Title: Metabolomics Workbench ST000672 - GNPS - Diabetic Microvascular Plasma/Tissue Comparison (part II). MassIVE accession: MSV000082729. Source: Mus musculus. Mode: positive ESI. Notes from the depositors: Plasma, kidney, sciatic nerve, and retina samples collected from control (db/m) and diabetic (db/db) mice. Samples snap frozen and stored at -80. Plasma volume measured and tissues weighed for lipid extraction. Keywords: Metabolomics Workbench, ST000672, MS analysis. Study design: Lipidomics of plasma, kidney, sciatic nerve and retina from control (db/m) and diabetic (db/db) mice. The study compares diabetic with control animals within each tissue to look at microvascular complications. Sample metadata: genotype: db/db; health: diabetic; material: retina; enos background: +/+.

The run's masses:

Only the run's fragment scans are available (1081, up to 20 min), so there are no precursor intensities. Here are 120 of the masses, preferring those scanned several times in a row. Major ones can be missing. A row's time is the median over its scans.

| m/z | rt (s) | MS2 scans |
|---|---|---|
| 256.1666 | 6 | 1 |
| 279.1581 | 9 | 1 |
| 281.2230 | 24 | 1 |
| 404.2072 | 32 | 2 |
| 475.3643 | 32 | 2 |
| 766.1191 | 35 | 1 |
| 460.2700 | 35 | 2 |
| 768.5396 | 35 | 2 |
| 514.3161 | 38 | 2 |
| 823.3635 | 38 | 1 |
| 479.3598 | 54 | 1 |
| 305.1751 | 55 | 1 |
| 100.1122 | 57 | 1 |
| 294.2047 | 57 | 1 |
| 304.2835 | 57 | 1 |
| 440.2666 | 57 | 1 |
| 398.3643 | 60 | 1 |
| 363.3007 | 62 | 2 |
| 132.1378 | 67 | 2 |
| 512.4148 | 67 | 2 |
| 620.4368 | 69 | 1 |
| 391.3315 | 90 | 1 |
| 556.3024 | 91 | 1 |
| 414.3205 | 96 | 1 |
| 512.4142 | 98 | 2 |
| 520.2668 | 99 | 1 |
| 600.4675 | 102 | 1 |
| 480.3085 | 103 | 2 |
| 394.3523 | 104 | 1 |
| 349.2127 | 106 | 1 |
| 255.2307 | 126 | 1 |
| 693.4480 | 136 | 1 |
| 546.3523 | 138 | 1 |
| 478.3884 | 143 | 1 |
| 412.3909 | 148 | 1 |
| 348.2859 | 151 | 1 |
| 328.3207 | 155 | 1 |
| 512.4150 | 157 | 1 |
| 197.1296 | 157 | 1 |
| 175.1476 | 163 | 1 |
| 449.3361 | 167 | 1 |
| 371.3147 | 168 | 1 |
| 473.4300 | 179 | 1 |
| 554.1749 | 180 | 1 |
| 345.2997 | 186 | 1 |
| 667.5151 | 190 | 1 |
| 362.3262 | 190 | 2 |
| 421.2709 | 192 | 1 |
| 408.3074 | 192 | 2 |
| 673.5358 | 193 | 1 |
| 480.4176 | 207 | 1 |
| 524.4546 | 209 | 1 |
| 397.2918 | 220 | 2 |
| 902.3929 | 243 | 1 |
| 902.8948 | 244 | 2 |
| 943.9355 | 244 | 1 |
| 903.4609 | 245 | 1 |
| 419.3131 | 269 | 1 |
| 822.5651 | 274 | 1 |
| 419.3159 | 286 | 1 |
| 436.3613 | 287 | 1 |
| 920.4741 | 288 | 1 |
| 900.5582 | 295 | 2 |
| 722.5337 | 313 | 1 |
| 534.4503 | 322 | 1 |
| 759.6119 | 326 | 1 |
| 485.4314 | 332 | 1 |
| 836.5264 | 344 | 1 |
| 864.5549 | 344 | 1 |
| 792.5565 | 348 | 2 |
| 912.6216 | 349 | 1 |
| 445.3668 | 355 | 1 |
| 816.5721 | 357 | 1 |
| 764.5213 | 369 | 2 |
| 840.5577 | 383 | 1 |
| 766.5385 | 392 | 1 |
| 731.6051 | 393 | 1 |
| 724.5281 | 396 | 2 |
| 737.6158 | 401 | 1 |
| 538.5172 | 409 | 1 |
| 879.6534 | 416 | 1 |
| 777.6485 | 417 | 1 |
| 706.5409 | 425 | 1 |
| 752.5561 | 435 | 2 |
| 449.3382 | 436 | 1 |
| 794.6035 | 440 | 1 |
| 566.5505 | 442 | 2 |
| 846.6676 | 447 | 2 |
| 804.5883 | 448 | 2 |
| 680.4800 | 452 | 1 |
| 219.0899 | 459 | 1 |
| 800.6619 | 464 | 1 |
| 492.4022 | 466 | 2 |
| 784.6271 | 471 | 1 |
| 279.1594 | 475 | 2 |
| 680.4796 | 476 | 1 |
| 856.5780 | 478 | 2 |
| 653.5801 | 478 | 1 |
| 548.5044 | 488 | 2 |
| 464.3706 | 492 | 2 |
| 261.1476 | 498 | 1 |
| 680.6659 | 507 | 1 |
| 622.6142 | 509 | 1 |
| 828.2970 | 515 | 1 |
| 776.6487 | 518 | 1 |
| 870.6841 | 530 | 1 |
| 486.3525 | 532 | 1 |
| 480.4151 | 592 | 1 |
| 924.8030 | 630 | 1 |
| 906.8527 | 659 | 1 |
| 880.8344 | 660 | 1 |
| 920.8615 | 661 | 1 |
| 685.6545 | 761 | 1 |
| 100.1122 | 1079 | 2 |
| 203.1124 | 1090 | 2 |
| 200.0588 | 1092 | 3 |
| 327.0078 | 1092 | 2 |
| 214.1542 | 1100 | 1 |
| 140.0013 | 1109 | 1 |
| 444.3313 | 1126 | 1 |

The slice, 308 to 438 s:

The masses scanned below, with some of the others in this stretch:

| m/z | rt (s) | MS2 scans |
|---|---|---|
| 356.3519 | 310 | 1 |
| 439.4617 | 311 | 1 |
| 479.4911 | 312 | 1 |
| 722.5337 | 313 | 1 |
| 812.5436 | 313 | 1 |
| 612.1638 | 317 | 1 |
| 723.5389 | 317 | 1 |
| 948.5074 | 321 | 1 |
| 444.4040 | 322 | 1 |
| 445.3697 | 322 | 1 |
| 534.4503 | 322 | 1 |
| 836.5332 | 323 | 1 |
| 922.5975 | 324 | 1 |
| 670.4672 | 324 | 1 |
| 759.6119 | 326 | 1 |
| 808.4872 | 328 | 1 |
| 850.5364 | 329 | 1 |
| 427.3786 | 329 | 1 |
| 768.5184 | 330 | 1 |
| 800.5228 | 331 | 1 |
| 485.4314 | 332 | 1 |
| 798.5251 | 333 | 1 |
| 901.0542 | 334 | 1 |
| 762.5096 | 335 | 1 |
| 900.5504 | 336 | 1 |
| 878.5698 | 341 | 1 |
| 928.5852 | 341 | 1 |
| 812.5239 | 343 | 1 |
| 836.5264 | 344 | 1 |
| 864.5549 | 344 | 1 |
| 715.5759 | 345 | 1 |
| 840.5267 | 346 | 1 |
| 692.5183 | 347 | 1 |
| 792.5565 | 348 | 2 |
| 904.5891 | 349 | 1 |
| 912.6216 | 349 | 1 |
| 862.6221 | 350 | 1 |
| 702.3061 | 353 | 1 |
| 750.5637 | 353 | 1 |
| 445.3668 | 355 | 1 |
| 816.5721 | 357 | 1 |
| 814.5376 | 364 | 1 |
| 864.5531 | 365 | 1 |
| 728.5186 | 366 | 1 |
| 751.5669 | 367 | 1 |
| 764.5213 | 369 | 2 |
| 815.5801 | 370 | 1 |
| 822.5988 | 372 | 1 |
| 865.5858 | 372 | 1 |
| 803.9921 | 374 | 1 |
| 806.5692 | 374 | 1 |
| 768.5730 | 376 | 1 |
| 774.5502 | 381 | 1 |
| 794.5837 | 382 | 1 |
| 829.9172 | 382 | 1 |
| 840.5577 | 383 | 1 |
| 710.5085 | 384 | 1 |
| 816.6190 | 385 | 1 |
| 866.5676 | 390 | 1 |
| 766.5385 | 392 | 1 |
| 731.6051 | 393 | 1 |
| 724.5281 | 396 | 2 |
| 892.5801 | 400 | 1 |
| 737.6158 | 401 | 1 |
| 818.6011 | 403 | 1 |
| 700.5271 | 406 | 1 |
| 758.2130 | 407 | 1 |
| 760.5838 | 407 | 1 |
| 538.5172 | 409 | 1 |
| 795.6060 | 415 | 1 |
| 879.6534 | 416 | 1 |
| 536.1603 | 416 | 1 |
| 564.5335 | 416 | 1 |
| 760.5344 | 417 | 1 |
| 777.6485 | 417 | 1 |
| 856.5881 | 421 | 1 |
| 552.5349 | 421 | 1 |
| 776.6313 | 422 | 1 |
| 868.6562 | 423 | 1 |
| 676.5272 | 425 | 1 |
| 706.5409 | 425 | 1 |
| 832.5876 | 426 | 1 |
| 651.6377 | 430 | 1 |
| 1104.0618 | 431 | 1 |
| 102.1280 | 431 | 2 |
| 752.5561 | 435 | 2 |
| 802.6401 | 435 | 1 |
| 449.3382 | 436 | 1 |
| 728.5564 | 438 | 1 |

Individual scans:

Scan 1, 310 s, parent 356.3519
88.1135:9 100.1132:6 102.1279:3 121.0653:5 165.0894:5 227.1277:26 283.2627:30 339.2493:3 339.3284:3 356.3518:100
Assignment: Small ions: 121.0653 C8H9O+, 102.1279 C6H16N+.

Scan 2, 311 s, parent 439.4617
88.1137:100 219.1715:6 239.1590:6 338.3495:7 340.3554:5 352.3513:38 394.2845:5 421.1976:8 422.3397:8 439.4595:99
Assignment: The ion is C28H59N2O+. This scan alone may not settle the call.

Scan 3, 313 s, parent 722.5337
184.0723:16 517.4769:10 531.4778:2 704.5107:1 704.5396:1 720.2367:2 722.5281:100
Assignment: Candidate ion formulas, none certain: C38H77NO9P+, score 0.35; C45H72NO6+, score 0.16.

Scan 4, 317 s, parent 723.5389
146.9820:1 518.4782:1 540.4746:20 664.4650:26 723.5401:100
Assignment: Tentatively the lipid SM 34:2;O2 (C39H77N2O6P, [M+Na]+). Confidence 0.55.
Fragment ions: 723.5401 C39H77N2NaO6P+ (precursor); 664.4650 C36H68NNaO6P+ (loss of C3H9N)

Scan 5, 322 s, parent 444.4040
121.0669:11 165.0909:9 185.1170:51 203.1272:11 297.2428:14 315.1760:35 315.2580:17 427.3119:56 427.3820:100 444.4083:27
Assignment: The ion is C26H54NO4+. This scan alone may not settle the call.

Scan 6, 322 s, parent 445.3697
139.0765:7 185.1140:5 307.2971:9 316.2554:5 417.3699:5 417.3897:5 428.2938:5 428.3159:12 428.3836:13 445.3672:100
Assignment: Not annotated.

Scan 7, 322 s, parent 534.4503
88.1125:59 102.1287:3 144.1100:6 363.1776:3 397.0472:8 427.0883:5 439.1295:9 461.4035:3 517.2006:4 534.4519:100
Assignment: Candidate ion formulas, none certain: C33H60NO4+, score 0.12. Small ions: 88.1125 C5H14N+.

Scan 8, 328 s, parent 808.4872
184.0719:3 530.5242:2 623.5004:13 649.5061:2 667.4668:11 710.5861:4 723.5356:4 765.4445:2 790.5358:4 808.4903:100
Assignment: Best ion formula, uncertain: C45H72NNaO8P+.

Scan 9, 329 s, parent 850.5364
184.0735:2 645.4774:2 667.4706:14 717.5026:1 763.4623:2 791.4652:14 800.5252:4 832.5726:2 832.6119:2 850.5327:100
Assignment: C48H78NNaO8P+; most likely C48H78NO8P as [M+Na]+. No structure assigned. Confidence 0.82. Class: Glycerophospholipids.
Fragment ions: 850.5327 C48H78NNaO8P+ (precursor); 800.5252 C46H75NO8P+ (loss of C2H3Na); 791.4652 C45H69NaO8P+ (loss of C3H9N)

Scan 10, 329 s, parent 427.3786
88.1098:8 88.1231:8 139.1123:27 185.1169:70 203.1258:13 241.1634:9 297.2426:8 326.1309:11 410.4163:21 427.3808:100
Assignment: C26H51O4+; most likely C26H50O4 as [M+H]+. No structure assigned. Confidence 0.93. Class: Fatty Acyls. This scan alone may not settle the call.
Fragment ions: 427.3808 C26H51O4+ (precursor); 297.2426 C18H33O3+ (loss of C8H18O); 185.1169 C10H17O3+; 139.1123 C9H15O+

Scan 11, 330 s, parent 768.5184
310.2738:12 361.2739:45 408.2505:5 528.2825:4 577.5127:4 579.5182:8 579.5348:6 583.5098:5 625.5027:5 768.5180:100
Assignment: Tentatively the lipid PS O-36:5 (C42H74NO9P, [M+H]+). Confidence 0.53.
Fragment ions: 768.5180 C42H75NO9P+ (precursor); 583.5098 C39H67O3+ (loss of C3H8NO6P); 579.5348 C37H71O4+ (loss of C5H4NO5P); 408.2505 C19H39NO6P+; 361.2739 C23H37O3+; 310.2738 C19H36NO2+

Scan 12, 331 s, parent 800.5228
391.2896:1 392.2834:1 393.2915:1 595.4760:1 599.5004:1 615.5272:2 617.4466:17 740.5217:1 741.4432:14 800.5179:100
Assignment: Tentatively the lipid PC 36:6 (C44H76NO8P, [M+Na]+). Confidence 0.58.
Fragment ions: 800.5179 C44H76NNaO8P+ (precursor); 741.4432 C41H67NaO8P+ (loss of C3H9N)

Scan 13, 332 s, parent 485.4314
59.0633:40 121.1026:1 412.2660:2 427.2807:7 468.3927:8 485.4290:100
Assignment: Best ion formula, uncertain: C28H57N2O4+. Another ion of the same compound would help confirm this.

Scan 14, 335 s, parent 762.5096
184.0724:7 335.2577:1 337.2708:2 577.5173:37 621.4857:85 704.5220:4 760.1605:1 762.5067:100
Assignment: Best ion formula, uncertain: C43H73NO8P+. This scan alone may not settle the call.

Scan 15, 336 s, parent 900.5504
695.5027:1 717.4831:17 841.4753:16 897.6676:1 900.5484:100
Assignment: Likely the lipid PC 44:12 (C52H80NO8P, [M+Na]+). Another ion of the same compound would help confirm this. Confidence 0.82.
Fragment ions: 900.5484 C52H80NNaO8P+ (precursor); 841.4753 C49H71NaO8P+ (loss of C3H9N)

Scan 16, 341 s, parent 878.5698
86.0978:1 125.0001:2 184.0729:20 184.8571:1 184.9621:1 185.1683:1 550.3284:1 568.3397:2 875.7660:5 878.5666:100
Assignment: Comes out with scan 15, and the two masses fit one molecule, C52H80NO8P, as [M+Na]+ there and [M+H]+ here. phosphatidylcholine; PC 44:12; C52H80NO8P; [M+H]+.
Fragment ions: 878.5666 C52H81NO8P+ (precursor); 550.3284 C30H49NO6P+; 184.0729 C5H15NO4P+; 125.0001 C2H6O4P+

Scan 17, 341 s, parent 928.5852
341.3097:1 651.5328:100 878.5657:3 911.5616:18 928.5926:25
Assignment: Tentatively the lipid PI 40:6 (C49H83O13P, [M+NH4]+). Confidence 0.58.
Fragment ions: 928.5926 C49H87NO13P+ (precursor); 911.5616 C49H84O13P+ (loss of NH3)

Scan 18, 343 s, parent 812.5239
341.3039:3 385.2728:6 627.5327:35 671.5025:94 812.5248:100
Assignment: Best ion formula, uncertain: C47H75NO8P+. Confidence 0.61. Class: Glycerophospholipids.
Fragment ions: 812.5248 C47H75NO8P+ (precursor); 671.5025 C45H67O4+ (loss of C2H8NO4P); 627.5327 C41H71O4+ (loss of C6H4NO4P)

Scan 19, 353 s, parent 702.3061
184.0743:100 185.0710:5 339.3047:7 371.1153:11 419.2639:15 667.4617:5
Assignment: Candidate ion formulas, none certain: C27H54NNaO16P+, score 0.11.

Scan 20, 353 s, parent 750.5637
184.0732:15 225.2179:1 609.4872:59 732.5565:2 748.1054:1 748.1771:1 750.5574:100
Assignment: Candidate ion formulas, none certain: C40H81NO9P+, score 0.84; C47H76NO6+, score 0.14. The first would be C40H80NO9P as [M+H]+. Assuming C40H81NO9P+: peaks explained: 609.4872 C33H70O7P+, 184.0732 C5H15NO4P+.

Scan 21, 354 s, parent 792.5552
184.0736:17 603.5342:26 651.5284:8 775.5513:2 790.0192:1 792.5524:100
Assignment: The ion is C45H79NO8P+. Confidence 0.92. Class: Glycerophospholipids. This scan alone may not settle the call.
Fragment ions: 792.5524 C45H79NO8P+ (precursor); 603.5342 C39H71O4+ (loss of C6H8NO4P); 184.0736 C5H15NO4P+

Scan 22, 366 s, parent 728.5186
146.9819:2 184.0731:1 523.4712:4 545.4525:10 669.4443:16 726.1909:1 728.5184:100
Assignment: C38H76NNaO8P+; most likely C38H76NO8P as [M+Na]+. No structure assigned. Confidence 0.75. Class: Glycerophospholipids.
Fragment ions: 728.5184 C38H76NNaO8P+ (precursor); 669.4443 C35H67NaO8P+ (loss of C3H9N); 545.4525 C33H62NaO4+ (loss of C5H14NO4P); 146.9819 C2H5NaO4P+

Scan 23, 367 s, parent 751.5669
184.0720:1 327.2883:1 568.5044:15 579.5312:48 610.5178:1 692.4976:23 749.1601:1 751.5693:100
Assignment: Best ion formula, uncertain: C41H81N2NaO6P+.

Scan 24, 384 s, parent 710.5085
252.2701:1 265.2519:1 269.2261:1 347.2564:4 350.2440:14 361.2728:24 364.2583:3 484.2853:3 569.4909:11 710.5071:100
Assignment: Best ion formula, uncertain: C40H73NO7P+.
Fragment ions: 710.5071 C40H73NO7P+ (precursor); 569.4909 C38H65O3+ (loss of C2H8NO4P); 361.2728 C23H37O3+; 350.2440 C17H37NO4P+; 347.2564 C22H35O3+; 269.2261 C20H29+; 265.2519 C18H33O+

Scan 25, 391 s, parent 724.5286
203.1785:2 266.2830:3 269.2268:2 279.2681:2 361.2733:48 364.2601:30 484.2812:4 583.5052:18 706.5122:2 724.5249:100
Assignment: Tentatively the lipid PE O-36:5 (C41H74NO7P, [M+H]+). Confidence 0.59.
Fragment ions: 724.5249 C41H75NO7P+ (precursor); 583.5052 C39H67O3+ (loss of C2H8NO4P); 484.2812 C25H43NO6P+; 364.2601 C18H39NO4P+; 361.2733 C23H37O3+; 279.2681 C19H35O+; 266.2830 C18H36N+

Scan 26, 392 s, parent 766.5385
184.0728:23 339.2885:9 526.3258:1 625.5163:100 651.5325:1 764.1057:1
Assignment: The ion is C43H77NO8P+.

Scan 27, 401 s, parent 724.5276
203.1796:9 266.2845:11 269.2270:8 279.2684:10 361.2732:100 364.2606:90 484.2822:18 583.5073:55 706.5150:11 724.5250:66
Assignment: Tentatively the lipid PE O-36:5 (C41H74NO7P, [M+H]+). Confidence 0.59.
Fragment ions: 724.5250 C41H75NO7P+ (precursor); 706.5150 C41H73NO6P+ (loss of H2O); 583.5073 C39H67O3+ (loss of C2H8NO4P); 484.2822 C25H43NO6P+; 364.2606 C18H39NO4P+; 361.2732 C23H37O3+; 279.2684 C19H35O+; 269.2270 C20H29+; 266.2845 C18H36N+; 203.1796 C15H23+

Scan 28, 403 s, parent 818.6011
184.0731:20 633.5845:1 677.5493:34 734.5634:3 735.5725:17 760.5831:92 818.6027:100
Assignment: Best ion formula, uncertain: C48H85NO7P+. This scan alone may not settle the call.

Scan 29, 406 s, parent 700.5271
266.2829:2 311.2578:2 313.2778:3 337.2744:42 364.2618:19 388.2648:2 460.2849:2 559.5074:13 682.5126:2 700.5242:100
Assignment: Tentatively the lipid PE O-34:3 (C39H74NO7P, [M+H]+). Confidence 0.58.
Fragment ions: 700.5242 C39H75NO7P+ (precursor); 559.5074 C37H67O3+ (loss of C2H8NO4P); 337.2744 C21H37O3+; 311.2578 C19H35O3+; 266.2829 C18H36N+

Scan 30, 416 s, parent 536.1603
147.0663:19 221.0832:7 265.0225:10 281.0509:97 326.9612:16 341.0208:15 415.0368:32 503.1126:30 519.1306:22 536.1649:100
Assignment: Reads as siloxane background ion. Confidence 0.95.

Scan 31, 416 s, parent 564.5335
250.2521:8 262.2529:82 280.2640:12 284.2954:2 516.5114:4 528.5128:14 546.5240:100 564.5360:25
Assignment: Tentatively the lipid Cer 36:2;O2 (C36H69NO3, [M+H]+). Confidence 0.58.
Fragment ions: 564.5360 C36H70NO3+ (precursor); 546.5240 C36H68NO2+ (loss of H2O); 528.5128 C36H66NO+ (loss of 2 H2O); 280.2640 C18H34NO+; 262.2529 C18H32N+; 250.2521 C17H32N+

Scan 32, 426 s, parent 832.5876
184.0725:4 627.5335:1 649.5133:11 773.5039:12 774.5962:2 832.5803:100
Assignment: Best ion formula, uncertain: C46H84NNaO8P+. Confidence 0.80. Class: Glycerophospholipids.

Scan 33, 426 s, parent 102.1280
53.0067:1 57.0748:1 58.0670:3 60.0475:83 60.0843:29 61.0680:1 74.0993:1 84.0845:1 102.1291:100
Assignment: Best ion formula, uncertain: C6H16N+.

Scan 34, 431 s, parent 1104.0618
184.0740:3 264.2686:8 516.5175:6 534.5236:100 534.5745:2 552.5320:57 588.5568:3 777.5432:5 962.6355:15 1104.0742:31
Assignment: Best ion formula, uncertain: C70H139N2O6+. Some main peaks are unassigned, so the spectrum may be mixed.

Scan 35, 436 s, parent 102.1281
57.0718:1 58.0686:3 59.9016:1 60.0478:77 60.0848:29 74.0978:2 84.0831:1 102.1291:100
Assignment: Best ion formula, uncertain: C6H16N+.

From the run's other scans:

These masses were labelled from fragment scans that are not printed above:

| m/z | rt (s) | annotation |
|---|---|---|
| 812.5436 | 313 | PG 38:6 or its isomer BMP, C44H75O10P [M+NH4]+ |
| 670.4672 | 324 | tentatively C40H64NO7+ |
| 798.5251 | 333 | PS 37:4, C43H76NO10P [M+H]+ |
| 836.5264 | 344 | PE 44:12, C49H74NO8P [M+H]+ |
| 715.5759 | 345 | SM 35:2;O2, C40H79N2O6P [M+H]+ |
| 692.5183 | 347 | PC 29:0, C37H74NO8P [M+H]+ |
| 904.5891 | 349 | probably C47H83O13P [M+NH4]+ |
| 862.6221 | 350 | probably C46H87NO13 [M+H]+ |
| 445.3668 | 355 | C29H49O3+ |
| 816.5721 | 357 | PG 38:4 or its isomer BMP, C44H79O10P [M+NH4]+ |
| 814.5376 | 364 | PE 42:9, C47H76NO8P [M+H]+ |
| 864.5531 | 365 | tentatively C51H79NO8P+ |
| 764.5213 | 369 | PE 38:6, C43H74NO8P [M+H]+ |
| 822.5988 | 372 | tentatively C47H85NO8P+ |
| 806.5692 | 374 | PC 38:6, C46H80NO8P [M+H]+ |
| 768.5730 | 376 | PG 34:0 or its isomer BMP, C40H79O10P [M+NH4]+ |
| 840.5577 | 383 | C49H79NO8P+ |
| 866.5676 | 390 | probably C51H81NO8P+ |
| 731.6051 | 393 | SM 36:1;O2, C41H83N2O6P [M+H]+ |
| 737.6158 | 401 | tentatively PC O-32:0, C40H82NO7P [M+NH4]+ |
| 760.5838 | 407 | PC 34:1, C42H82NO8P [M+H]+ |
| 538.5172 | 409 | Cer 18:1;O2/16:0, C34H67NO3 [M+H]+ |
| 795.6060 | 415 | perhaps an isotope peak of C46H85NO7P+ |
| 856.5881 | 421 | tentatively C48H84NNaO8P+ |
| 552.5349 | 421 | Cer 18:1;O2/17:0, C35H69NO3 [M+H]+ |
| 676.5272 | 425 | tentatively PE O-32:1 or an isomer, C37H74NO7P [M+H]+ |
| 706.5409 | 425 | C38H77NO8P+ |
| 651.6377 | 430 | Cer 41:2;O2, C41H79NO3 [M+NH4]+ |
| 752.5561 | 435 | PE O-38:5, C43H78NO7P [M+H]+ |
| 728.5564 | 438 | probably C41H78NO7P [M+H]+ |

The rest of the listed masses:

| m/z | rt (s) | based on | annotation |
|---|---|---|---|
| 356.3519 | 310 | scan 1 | no label |
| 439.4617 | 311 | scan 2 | probably C28H59N2O+ |
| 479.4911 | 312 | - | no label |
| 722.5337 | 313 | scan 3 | no label |
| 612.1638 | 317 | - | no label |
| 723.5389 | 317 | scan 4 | tentatively SM 34:2;O2, C39H77N2O6P [M+Na]+ |
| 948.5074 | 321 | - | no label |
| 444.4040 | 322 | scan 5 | probably C26H54NO4+ |
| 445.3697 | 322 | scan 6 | no label |
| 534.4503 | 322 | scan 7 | no label |
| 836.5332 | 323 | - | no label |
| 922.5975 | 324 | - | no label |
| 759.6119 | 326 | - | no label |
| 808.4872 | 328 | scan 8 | tentatively C45H72NNaO8P+ |
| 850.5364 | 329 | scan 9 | probably C48H78NO8P [M+Na]+ |
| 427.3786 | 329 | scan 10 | probably C26H50O4 [M+H]+ |
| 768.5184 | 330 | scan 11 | tentatively PS O-36:5, C42H74NO9P [M+H]+ |
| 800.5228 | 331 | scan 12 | tentatively PC 36:6, C44H76NO8P [M+Na]+ |
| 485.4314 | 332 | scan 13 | tentatively C28H57N2O4+ |
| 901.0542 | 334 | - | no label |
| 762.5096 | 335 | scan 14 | tentatively C43H73NO8P+ |
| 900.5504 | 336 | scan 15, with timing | probably [M+Na]+ of the molecule that gives 878.5698 (PC 44:12) |
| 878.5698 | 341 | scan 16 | PC 44:12, C52H80NO8P [M+H]+ |
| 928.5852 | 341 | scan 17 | tentatively PI 40:6, C49H83O13P [M+NH4]+ |
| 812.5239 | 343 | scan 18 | tentatively C47H75NO8P+ |
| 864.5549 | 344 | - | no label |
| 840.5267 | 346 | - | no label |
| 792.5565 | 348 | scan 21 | probably C45H79NO8P+ |
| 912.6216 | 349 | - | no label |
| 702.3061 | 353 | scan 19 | no label |
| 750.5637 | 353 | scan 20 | no label |
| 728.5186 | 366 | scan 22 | probably C38H76NO8P [M+Na]+ |
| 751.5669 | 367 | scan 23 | tentatively C41H81N2NaO6P+ |
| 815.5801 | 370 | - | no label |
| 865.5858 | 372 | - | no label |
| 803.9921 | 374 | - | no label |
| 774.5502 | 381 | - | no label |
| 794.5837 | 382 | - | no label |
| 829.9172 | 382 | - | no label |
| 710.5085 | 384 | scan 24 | tentatively C40H73NO7P+ |
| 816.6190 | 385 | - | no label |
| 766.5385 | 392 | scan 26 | probably C43H77NO8P+ |
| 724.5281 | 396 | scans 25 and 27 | tentatively PE O-36:5, C41H74NO7P [M+H]+ |
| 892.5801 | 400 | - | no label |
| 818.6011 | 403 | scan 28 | tentatively C48H85NO7P+ |
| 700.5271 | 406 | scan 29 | tentatively PE O-34:3, C39H74NO7P [M+H]+ |
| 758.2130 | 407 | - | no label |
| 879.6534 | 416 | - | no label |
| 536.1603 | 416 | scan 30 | probably a siloxane background ion |
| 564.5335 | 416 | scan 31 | tentatively Cer 36:2;O2, C36H69NO3 [M+H]+ |
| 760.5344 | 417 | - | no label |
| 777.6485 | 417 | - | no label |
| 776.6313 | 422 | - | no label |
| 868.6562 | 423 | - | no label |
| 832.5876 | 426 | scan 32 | tentatively C46H84NNaO8P+ |
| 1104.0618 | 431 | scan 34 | tentatively C70H139N2O6+ (the spectrum may be mixed) |
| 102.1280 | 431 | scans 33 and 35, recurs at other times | tentatively C6H16N+ (perhaps background, or a peak's tail) |
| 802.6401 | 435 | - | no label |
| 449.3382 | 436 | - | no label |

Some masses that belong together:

- At 341 s, 2 masses probably come from one molecule, PC 44:12 (C52H80NO8P): 878.5698 [M+H]+ and 900.5504 [M+Na]+.